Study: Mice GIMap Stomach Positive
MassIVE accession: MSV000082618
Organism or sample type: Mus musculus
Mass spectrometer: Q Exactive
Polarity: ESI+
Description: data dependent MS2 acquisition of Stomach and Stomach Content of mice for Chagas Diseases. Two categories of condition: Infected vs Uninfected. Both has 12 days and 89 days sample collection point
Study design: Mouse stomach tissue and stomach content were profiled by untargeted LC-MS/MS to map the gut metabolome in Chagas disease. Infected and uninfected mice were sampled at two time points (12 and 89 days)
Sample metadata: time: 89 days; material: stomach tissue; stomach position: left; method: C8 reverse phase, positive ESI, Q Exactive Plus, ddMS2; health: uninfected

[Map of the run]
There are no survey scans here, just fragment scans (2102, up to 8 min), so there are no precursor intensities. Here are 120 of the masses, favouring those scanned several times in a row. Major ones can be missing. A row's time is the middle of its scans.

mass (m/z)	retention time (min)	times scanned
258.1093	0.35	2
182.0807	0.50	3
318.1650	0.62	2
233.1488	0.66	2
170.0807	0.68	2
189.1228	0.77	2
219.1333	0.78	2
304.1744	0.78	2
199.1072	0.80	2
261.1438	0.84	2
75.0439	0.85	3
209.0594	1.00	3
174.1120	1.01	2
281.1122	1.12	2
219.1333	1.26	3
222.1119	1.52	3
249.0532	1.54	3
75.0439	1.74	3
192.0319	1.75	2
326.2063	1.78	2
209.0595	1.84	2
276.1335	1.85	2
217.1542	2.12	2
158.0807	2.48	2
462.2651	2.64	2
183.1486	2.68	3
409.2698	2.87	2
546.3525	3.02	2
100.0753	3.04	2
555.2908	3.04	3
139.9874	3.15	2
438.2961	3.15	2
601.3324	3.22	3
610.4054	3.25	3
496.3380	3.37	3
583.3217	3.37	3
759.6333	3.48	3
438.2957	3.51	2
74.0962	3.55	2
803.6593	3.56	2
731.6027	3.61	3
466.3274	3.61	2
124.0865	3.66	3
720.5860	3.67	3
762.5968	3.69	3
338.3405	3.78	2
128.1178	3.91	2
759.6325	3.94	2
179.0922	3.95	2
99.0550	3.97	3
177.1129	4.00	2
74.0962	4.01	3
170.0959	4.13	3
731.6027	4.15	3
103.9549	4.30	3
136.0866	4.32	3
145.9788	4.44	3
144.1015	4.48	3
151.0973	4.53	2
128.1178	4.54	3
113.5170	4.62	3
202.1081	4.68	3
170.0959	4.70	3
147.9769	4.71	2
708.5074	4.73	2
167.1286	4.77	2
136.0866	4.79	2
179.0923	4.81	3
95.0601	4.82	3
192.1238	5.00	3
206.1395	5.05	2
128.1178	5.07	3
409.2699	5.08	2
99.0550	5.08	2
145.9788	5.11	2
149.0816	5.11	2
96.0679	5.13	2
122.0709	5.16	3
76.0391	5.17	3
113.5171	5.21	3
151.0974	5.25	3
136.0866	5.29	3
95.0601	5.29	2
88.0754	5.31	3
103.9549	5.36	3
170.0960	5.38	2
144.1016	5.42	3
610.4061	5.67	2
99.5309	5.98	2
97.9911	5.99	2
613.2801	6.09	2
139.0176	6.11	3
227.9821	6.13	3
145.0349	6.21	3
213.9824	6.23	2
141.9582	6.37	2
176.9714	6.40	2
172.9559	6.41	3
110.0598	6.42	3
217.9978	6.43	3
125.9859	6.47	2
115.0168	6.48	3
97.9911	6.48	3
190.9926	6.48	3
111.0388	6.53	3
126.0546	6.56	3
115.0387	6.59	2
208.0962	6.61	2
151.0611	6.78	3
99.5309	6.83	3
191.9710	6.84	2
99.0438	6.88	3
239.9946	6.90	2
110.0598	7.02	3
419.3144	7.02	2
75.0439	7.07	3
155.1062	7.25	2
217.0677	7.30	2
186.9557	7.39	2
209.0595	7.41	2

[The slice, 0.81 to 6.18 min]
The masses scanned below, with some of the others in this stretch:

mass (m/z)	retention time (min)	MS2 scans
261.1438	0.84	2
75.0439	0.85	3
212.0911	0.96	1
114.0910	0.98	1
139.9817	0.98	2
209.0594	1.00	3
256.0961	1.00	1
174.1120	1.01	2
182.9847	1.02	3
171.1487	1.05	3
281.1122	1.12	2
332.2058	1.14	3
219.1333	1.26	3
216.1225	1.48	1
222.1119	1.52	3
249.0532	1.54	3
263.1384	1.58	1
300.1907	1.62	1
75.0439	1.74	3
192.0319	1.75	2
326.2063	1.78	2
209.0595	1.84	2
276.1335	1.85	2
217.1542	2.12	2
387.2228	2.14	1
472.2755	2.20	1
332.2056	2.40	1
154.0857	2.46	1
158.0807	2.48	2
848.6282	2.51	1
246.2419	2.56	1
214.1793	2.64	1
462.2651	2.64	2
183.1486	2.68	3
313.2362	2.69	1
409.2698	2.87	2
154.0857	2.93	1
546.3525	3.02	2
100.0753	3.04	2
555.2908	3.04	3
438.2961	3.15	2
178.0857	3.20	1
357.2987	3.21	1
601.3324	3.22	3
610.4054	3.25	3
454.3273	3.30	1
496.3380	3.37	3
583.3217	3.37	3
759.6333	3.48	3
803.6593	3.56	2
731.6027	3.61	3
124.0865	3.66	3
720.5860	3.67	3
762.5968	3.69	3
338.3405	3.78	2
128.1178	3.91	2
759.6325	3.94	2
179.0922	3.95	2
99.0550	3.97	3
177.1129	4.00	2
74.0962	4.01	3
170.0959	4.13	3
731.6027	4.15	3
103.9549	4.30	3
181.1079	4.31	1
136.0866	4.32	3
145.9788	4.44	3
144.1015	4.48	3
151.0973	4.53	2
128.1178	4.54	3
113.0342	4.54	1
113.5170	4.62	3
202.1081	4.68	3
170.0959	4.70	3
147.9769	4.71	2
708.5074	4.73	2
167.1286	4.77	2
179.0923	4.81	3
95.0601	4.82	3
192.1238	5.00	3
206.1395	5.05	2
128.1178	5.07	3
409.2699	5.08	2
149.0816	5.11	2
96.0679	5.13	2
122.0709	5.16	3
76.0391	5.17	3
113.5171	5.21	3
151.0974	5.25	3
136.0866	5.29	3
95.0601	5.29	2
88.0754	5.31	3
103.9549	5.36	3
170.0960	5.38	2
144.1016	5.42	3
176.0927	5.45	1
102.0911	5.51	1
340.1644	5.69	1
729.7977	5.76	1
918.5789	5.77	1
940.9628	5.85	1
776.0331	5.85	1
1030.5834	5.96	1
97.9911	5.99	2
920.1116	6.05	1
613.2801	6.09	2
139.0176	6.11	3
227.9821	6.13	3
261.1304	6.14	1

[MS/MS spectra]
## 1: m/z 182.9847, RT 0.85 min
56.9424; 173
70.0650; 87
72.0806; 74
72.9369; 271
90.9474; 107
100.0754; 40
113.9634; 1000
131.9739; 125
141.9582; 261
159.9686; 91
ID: Likely inorganic or metal-containing ion. Estimated probability 0.80.

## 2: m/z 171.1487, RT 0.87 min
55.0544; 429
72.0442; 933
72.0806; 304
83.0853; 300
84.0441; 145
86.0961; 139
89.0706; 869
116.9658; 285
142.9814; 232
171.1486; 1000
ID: Ion C9H19N2O+, likely [M+H]+ of C9H18N2O; structure open. Estimated probability 0.87.
Structure candidates for C9H18N2O [M+H]+, most likely first: 35% 3-Cyclohexyl-1,1-dimethylurea, CN(C)C(=O)NC1CCCCC1 | 65% none of these

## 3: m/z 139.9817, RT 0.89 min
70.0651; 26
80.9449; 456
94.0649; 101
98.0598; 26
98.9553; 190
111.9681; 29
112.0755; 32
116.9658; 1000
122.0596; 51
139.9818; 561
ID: Likely inorganic or metal-containing ion. Estimated probability 0.80.

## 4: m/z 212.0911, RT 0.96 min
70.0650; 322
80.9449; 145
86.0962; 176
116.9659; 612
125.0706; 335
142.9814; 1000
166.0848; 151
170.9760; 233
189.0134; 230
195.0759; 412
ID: Neutral losses: CH2O2 to 166.0848. Tentative composition C10H14NO4+. A better scan would help confirm this. Some main peaks are unassigned, so the spectrum may be mixed.

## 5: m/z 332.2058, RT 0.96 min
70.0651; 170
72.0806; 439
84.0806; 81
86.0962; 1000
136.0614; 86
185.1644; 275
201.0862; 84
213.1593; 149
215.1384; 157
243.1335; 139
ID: Tentative composition C16H30NO6+. Estimated probability 0.58.
Structure candidates for C16H29NO6 [M+H]+, most likely first: 9% 3-hydroxyundecanoyl glutamic acid, CCCCCCCCC(O)CC(=O)NC(CCC(=O)O)C(=O)O (in silico) | 4% 3-hydroxydecanoyl L-2-aminoadipic acid, CCCCCCCC(O)CC(=O)NC(CCCC(=O)O)C(=O)O (in silico) | 87% none of these

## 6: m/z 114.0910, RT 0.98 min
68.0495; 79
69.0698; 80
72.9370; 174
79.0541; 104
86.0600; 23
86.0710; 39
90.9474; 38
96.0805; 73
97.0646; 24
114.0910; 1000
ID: Neutral losses: H2O to 96.0805, H2O + NH3 to 79.0541, CH3NO to 69.0698, C2H6O to 68.0495. Tentatively Caprolactam, OC1=NCCCCC1 (C6H11NO, [M+H]+). Estimated probability 0.53.
Structure candidates, most likely first: 53% Caprolactam, OC1=NCCCCC1 as [M+H]+ | 4% Aminocaproic acid, NCCCCCC(=O)O as [M+H-H2O]+ | 43% none of these

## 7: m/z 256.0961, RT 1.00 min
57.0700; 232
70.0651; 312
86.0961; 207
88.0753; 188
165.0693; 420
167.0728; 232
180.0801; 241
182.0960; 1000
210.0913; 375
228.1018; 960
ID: Tentative composition C15H14NO3+. Estimated probability 0.61.
Structure candidates for C15H13NO3 [M+H]+, most likely first: 45% O=Cc1ccc2n1C(Cc1ccccc1)C(=O)OC2 | 5% Amfenac, Nc1c(CC(=O)O)cccc1C(=O)c1ccccc1 | 50% none of these

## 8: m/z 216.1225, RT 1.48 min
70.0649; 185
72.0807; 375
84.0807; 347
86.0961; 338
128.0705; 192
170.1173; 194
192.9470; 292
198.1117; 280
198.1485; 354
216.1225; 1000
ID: Neutral losses: H2O to 198.1117, CH2O2 to 170.1173, C5H8O4 to 84.0807, C6H10O4 to 70.0649. Ion C10H18NO4+, likely [M+H]+ of C10H17NO4; structure open. Estimated probability 0.81.

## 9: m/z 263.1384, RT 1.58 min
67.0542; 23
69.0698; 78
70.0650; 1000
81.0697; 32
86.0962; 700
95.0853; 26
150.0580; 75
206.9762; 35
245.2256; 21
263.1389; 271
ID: Peaks explained: 86.0962 C5H12N+, 70.0650 C4H8N+, 69.0698 C5H9+. The ion is C14H19N2O3+. Estimated probability 0.99.

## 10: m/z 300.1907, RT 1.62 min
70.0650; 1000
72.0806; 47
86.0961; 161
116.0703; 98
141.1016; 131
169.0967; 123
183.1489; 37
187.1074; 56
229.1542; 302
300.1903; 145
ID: Level 3: related to the [M+H]+ ion of diprotin A, CCC(C)C(N)C(=O)N1CCCC1C(=O)NC(C(=O)O)C(C)CC, with -C3H6 (-42.0470 Da). 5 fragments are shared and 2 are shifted. Likely C14H25N3O4, observed as [M+H]+. Treat the relationship as a lead only.

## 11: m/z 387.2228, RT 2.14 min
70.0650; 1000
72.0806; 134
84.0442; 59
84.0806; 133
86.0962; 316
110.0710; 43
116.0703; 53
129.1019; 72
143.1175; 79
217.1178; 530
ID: Ion C17H31N4O6+, likely [M+H]+ of C17H30N4O6; structure open. Estimated probability 0.99. Class: Polypeptides.
Structure candidates for C17H30N4O6 [M+H]+, most likely first: 7% CCC(C)C(NC(=O)CN)C(=O)N1CCCC1C(=O)NC(C(=O)O)C(C)O (in silico) | 3% CC(C)CC(NC(=O)CN)C(=O)N1CCCC1C(=O)NC(C(=O)O)C(C)O (in silico) | 90% none of these

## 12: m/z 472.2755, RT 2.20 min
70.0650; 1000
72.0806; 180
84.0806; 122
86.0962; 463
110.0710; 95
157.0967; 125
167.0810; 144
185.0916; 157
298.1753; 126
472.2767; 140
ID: Ion C21H38N5O7+, likely [M+H]+ of C21H37N5O7; structure open. Estimated probability 0.98. Class: Polypeptides.
Structure candidates for C21H37N5O7 [M+H]+, most likely first: 10% CCC(C)C(NC(=O)C(CO)NC(=O)C1CCCN1)C(=O)NC(C(=O)NCC(=O)O)C(C)C (in silico) | 3% CC(C)CC(NC(=O)C(CO)NC(=O)C1CCCN1)C(=O)NC(C(=O)NCC(=O)O)C(C)C (in silico) | 87% none of these

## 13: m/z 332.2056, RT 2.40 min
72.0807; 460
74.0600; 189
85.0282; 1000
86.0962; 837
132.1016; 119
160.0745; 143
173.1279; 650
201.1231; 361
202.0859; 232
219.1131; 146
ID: Lipid: CAR 9:1;O2 (C16H29NO6, [M+H]+). The places of the oxygens and of any double bond are not determined.

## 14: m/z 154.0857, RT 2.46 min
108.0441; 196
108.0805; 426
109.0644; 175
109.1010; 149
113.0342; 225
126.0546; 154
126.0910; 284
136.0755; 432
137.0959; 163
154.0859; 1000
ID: The ion is C8H12NO2+. May be an in-source fragment. Estimated probability 0.99.

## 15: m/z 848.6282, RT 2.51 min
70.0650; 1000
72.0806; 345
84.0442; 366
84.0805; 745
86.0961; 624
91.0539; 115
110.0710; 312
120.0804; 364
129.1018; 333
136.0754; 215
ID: Low-mass fragments fit 120.0804 C8H10N+, 86.0961 C5H12N+, 84.0805 C5H10N+, 84.0442 C4H6NO+, 70.0650 C4H8N+.

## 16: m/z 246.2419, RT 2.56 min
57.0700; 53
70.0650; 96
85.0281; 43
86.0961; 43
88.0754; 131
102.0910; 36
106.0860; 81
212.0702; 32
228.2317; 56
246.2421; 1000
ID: The ion is C14H32NO2+. Estimated probability 1.00.

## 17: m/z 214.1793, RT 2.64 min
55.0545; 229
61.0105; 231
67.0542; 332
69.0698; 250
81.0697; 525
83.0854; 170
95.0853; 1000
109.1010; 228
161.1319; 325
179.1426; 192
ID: The ion is C12H24NO2+. Estimated probability 0.99.

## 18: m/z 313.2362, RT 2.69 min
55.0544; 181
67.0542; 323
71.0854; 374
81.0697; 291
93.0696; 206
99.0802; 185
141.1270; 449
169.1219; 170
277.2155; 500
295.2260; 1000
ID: Fragments: 295.2260 C18H31O3+, 277.2155 C18H29O2+, 71.0854 C5H11+. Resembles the [M+H]+ spectrum of FA 18:2;O (m/z 297.2424); the precursor differs by +O. (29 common, 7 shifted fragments) That gives C18H32O4 ([M+H]+). Treat the relationship as a lead only.

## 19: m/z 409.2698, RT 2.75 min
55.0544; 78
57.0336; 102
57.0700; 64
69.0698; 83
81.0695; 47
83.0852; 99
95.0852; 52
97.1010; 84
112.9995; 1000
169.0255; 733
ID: The ion is C25H38NaO3+. This ion alone may not settle the call. Estimated probability 0.96.

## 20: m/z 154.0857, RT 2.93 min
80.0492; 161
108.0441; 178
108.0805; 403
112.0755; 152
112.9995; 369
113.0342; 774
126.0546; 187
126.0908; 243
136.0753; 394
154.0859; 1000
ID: Neutral losses: H2O to 136.0753, CO to 126.0908, C2H4 to 126.0546, CH2O2 to 108.0805. Assigned ions: 136.0753 C8H10NO+, 126.0908 C7H12NO+, 108.0805 C7H10N+. The ion is C8H12NO2+. Estimated probability 0.97.

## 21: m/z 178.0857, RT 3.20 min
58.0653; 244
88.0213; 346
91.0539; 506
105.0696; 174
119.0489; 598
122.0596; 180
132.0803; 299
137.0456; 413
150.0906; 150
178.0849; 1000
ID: The ion is C10H12NO2+. Estimated probability 1.00.
Structure candidates, most likely first: 13% N-Acetyldopamine, CC(=O)NCCc1ccc(O)c(O)c1 as [M+H-H2O]+ | 3% CN1CC23CC1C=CC2=CC(=O)O3 as [M+H]+ | 84% none of these

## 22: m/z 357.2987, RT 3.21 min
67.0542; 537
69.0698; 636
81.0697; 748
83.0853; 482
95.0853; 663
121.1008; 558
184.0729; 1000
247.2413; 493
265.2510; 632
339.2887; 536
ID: Formula C21H40O4 ([M+H]+), rings plus double bonds: 2. No structure assigned.

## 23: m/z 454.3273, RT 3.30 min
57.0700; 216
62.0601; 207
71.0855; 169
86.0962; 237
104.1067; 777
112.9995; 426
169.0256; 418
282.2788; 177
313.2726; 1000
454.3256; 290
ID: Likely the lipid LPE O-17:0 (C22H48NO6P, [M+H]+). Estimated probability 0.72.

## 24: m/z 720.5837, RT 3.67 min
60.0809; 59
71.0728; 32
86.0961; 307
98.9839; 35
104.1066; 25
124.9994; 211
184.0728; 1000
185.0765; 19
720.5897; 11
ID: Low-mass fragments fit 86.0961 C5H12N+, 60.0809 C3H10N+.

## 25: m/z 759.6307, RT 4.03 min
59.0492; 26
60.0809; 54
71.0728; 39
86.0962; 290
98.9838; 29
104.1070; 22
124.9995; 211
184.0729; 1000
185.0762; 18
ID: Assigned product ions: 184.0729 C5H15NO4P+, 124.9995 C2H6O4P+, 86.0962 C5H12N+. Lipid SM 38:1;O2 (C43H87N2O6P, [M+H]+); chains and positions are not fixed. Estimated probability 0.95.

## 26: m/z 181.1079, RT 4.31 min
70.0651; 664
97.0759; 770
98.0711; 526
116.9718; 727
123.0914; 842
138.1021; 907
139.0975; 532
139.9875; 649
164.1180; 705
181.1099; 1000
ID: Neutral losses: C2H2O to 139.0975, HNCO to 138.1021. Low-mass fragments fit 139.0975 C6H11N4+, 138.1021 C7H12N3+, 123.0914 C7H11N2+, 97.0759 C5H9N2+, 70.0651 C4H8N+. Ranked ion formulas (unconfirmed): C8H13N4O+ 0.82.

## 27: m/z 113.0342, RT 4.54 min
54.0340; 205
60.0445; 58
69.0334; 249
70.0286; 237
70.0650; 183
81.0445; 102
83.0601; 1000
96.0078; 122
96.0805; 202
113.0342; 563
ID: Neutral losses: NH3 to 96.0078, HNCO to 70.0286. The ion is C4H5N2O2+.

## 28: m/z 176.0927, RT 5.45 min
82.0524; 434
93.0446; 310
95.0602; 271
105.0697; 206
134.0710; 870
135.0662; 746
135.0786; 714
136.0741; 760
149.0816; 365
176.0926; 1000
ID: The ion is C8H10N5+. Estimated probability 0.99.

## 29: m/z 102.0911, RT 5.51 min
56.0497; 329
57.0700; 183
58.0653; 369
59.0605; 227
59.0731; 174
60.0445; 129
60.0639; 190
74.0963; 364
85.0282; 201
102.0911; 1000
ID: The ion is C5H12NO+. Estimated probability 0.99.

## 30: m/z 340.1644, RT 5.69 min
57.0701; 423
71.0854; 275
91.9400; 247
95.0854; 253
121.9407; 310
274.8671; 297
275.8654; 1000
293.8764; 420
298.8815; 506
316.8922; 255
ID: Low-mass fragments fit 95.0854 C7H11+, 71.0854 C5H11+, 57.0701 C4H9+.

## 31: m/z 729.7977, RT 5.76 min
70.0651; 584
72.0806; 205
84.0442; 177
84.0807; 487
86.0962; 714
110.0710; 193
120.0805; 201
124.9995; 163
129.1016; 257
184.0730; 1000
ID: Low-mass fragments fit 129.1016 C6H13N2O+, 86.0962 C5H12N+, 84.0807 C5H10N+, 72.0806 C4H10N+, 70.0651 C4H8N+.

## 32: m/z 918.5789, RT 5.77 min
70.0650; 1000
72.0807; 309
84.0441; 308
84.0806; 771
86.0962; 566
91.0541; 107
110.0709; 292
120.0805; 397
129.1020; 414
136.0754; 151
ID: Low-mass fragments fit 129.1020 C6H13N2O+, 120.0805 C8H10N+, 86.0962 C5H12N+, 84.0806 C5H10N+, 70.0650 C4H8N+.

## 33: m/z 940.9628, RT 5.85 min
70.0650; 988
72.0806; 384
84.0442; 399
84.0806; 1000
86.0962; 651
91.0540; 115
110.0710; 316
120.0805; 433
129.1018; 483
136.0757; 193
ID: Low-mass fragments fit 129.1018 C6H13N2O+, 120.0805 C8H10N+, 86.0962 C5H12N+, 84.0806 C5H10N+, 70.0650 C4H8N+.

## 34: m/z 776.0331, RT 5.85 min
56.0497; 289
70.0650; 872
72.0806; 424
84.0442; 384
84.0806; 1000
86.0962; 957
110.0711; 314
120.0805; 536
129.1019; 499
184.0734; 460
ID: Low-mass fragments fit 129.1019 C6H13N2O+, 120.0805 C8H10N+, 86.0962 C5H12N+, 84.0806 C5H10N+, 70.0650 C4H8N+.

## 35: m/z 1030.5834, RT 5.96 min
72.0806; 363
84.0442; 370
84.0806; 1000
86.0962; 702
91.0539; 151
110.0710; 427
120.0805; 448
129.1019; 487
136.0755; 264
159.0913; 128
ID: Low-mass fragments fit 129.1019 C6H13N2O+, 120.0805 C8H10N+, 110.0710 C5H8N3+, 86.0962 C5H12N+, 84.0806 C5H10N+.

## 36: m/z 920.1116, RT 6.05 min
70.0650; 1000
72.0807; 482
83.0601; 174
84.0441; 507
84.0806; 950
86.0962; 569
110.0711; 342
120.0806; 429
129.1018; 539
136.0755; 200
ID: Low-mass fragments fit 129.1018 C6H13N2O+, 86.0962 C5H12N+, 84.0806 C5H10N+, 84.0441 C4H6NO+, 70.0650 C4H8N+.

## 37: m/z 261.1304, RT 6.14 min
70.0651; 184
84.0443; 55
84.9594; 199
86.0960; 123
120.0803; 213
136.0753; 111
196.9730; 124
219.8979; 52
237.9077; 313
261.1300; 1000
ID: Low-mass fragments fit 136.0753 C8H10NO+, 120.0803 C8H10N+, 86.0960 C5H12N+, 84.0443 C4H6NO+, 70.0651 C4H8N+.

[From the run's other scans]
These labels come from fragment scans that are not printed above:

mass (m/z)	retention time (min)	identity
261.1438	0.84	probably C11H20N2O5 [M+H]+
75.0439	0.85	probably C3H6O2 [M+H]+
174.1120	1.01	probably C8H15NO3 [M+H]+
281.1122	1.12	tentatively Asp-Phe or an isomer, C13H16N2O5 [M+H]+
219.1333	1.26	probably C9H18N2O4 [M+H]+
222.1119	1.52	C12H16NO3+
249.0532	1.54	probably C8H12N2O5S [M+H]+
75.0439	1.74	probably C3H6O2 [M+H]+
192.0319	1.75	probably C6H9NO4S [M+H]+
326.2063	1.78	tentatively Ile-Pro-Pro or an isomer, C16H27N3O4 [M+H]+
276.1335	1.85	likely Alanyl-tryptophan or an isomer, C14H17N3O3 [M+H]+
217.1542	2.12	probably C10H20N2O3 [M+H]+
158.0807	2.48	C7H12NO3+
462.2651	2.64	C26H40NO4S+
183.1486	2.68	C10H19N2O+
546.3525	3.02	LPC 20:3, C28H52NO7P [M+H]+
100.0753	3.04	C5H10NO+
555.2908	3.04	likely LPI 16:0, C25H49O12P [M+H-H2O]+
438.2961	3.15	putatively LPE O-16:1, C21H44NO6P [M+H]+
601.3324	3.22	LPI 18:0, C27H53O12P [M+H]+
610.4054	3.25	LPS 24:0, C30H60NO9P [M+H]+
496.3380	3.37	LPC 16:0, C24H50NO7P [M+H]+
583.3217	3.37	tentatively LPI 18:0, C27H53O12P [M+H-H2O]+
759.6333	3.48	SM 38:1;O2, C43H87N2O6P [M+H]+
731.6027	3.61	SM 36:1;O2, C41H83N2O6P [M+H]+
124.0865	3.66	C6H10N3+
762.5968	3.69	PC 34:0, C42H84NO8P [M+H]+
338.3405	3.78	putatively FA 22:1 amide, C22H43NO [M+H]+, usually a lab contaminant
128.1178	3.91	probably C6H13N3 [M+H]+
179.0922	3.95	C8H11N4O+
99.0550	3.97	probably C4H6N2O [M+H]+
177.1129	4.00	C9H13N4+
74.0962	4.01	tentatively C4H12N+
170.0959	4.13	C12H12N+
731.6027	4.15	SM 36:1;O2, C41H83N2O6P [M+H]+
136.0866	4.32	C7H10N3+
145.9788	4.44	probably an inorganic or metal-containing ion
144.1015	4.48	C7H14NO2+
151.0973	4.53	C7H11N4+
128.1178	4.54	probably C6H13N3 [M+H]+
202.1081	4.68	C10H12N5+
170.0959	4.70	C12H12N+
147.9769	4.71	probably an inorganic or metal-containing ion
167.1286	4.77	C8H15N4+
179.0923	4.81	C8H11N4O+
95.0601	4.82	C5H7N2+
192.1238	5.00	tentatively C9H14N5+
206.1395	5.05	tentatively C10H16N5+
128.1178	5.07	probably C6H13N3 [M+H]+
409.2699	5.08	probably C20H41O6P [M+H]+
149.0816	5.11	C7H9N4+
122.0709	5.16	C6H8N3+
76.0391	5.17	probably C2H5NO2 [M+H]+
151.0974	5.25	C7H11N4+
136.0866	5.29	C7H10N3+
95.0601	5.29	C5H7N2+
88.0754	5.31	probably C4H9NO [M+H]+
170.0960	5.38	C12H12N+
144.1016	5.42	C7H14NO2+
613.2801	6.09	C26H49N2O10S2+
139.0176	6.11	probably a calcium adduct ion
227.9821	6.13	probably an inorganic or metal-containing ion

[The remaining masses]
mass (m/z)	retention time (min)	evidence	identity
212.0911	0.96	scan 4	tentatively C10H14NO4+ (the spectrum may be mixed)
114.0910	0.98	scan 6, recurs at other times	tentatively Caprolactam, C6H11NO [M+H]+, usually a lab contaminant (perhaps background, or a peak's tail)
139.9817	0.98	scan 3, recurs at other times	probably an inorganic or metal-containing ion (perhaps background, or a peak's tail)
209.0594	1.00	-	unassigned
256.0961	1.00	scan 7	tentatively C15H14NO3+
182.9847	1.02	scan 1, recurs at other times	probably an inorganic or metal-containing ion (perhaps background, or a peak's tail)
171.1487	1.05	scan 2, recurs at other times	probably C9H18N2O [M+H]+ (perhaps background, or a peak's tail)
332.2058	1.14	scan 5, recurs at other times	tentatively C16H30NO6+ (perhaps background, or a peak's tail)
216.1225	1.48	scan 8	probably C10H17NO4 [M+H]+
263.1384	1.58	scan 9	C14H19N2O3+
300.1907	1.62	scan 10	probably C14H25N3O4 [M+H]+
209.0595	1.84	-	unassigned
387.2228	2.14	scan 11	probably C17H30N4O6 [M+H]+
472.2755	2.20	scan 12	probably C21H37N5O7 [M+H]+
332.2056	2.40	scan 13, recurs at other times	CAR 9:1;O2, C16H29NO6 [M+H]+ (perhaps background, or a peak's tail)
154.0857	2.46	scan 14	C8H12NO2+
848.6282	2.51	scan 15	unassigned
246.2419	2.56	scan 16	C14H32NO2+
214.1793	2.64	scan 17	C12H24NO2+
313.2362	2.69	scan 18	probably C18H32O4 [M+H]+
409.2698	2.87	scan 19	probably C25H38NaO3+
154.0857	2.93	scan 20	C8H12NO2+
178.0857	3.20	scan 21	C10H12NO2+
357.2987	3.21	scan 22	probably C21H40O4 [M+H]+
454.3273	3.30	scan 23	likely LPE O-17:0, C22H48NO6P [M+H]+
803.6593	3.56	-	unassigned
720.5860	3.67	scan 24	unassigned
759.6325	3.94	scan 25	SM 38:1;O2, C43H87N2O6P [M+H]+
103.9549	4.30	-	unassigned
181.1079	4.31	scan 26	unassigned
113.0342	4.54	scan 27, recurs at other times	probably C4H5N2O2+ (perhaps background, or a peak's tail)
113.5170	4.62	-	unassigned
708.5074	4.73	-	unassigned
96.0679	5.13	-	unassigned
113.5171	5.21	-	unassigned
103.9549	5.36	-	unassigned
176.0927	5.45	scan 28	C8H10N5+
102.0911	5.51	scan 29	C5H12NO+
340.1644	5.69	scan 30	unassigned
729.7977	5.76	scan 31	unassigned
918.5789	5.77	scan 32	unassigned
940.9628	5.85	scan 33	unassigned
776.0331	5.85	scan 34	unassigned
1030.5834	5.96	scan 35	unassigned
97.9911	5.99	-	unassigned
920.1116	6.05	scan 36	unassigned
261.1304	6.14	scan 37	unassigned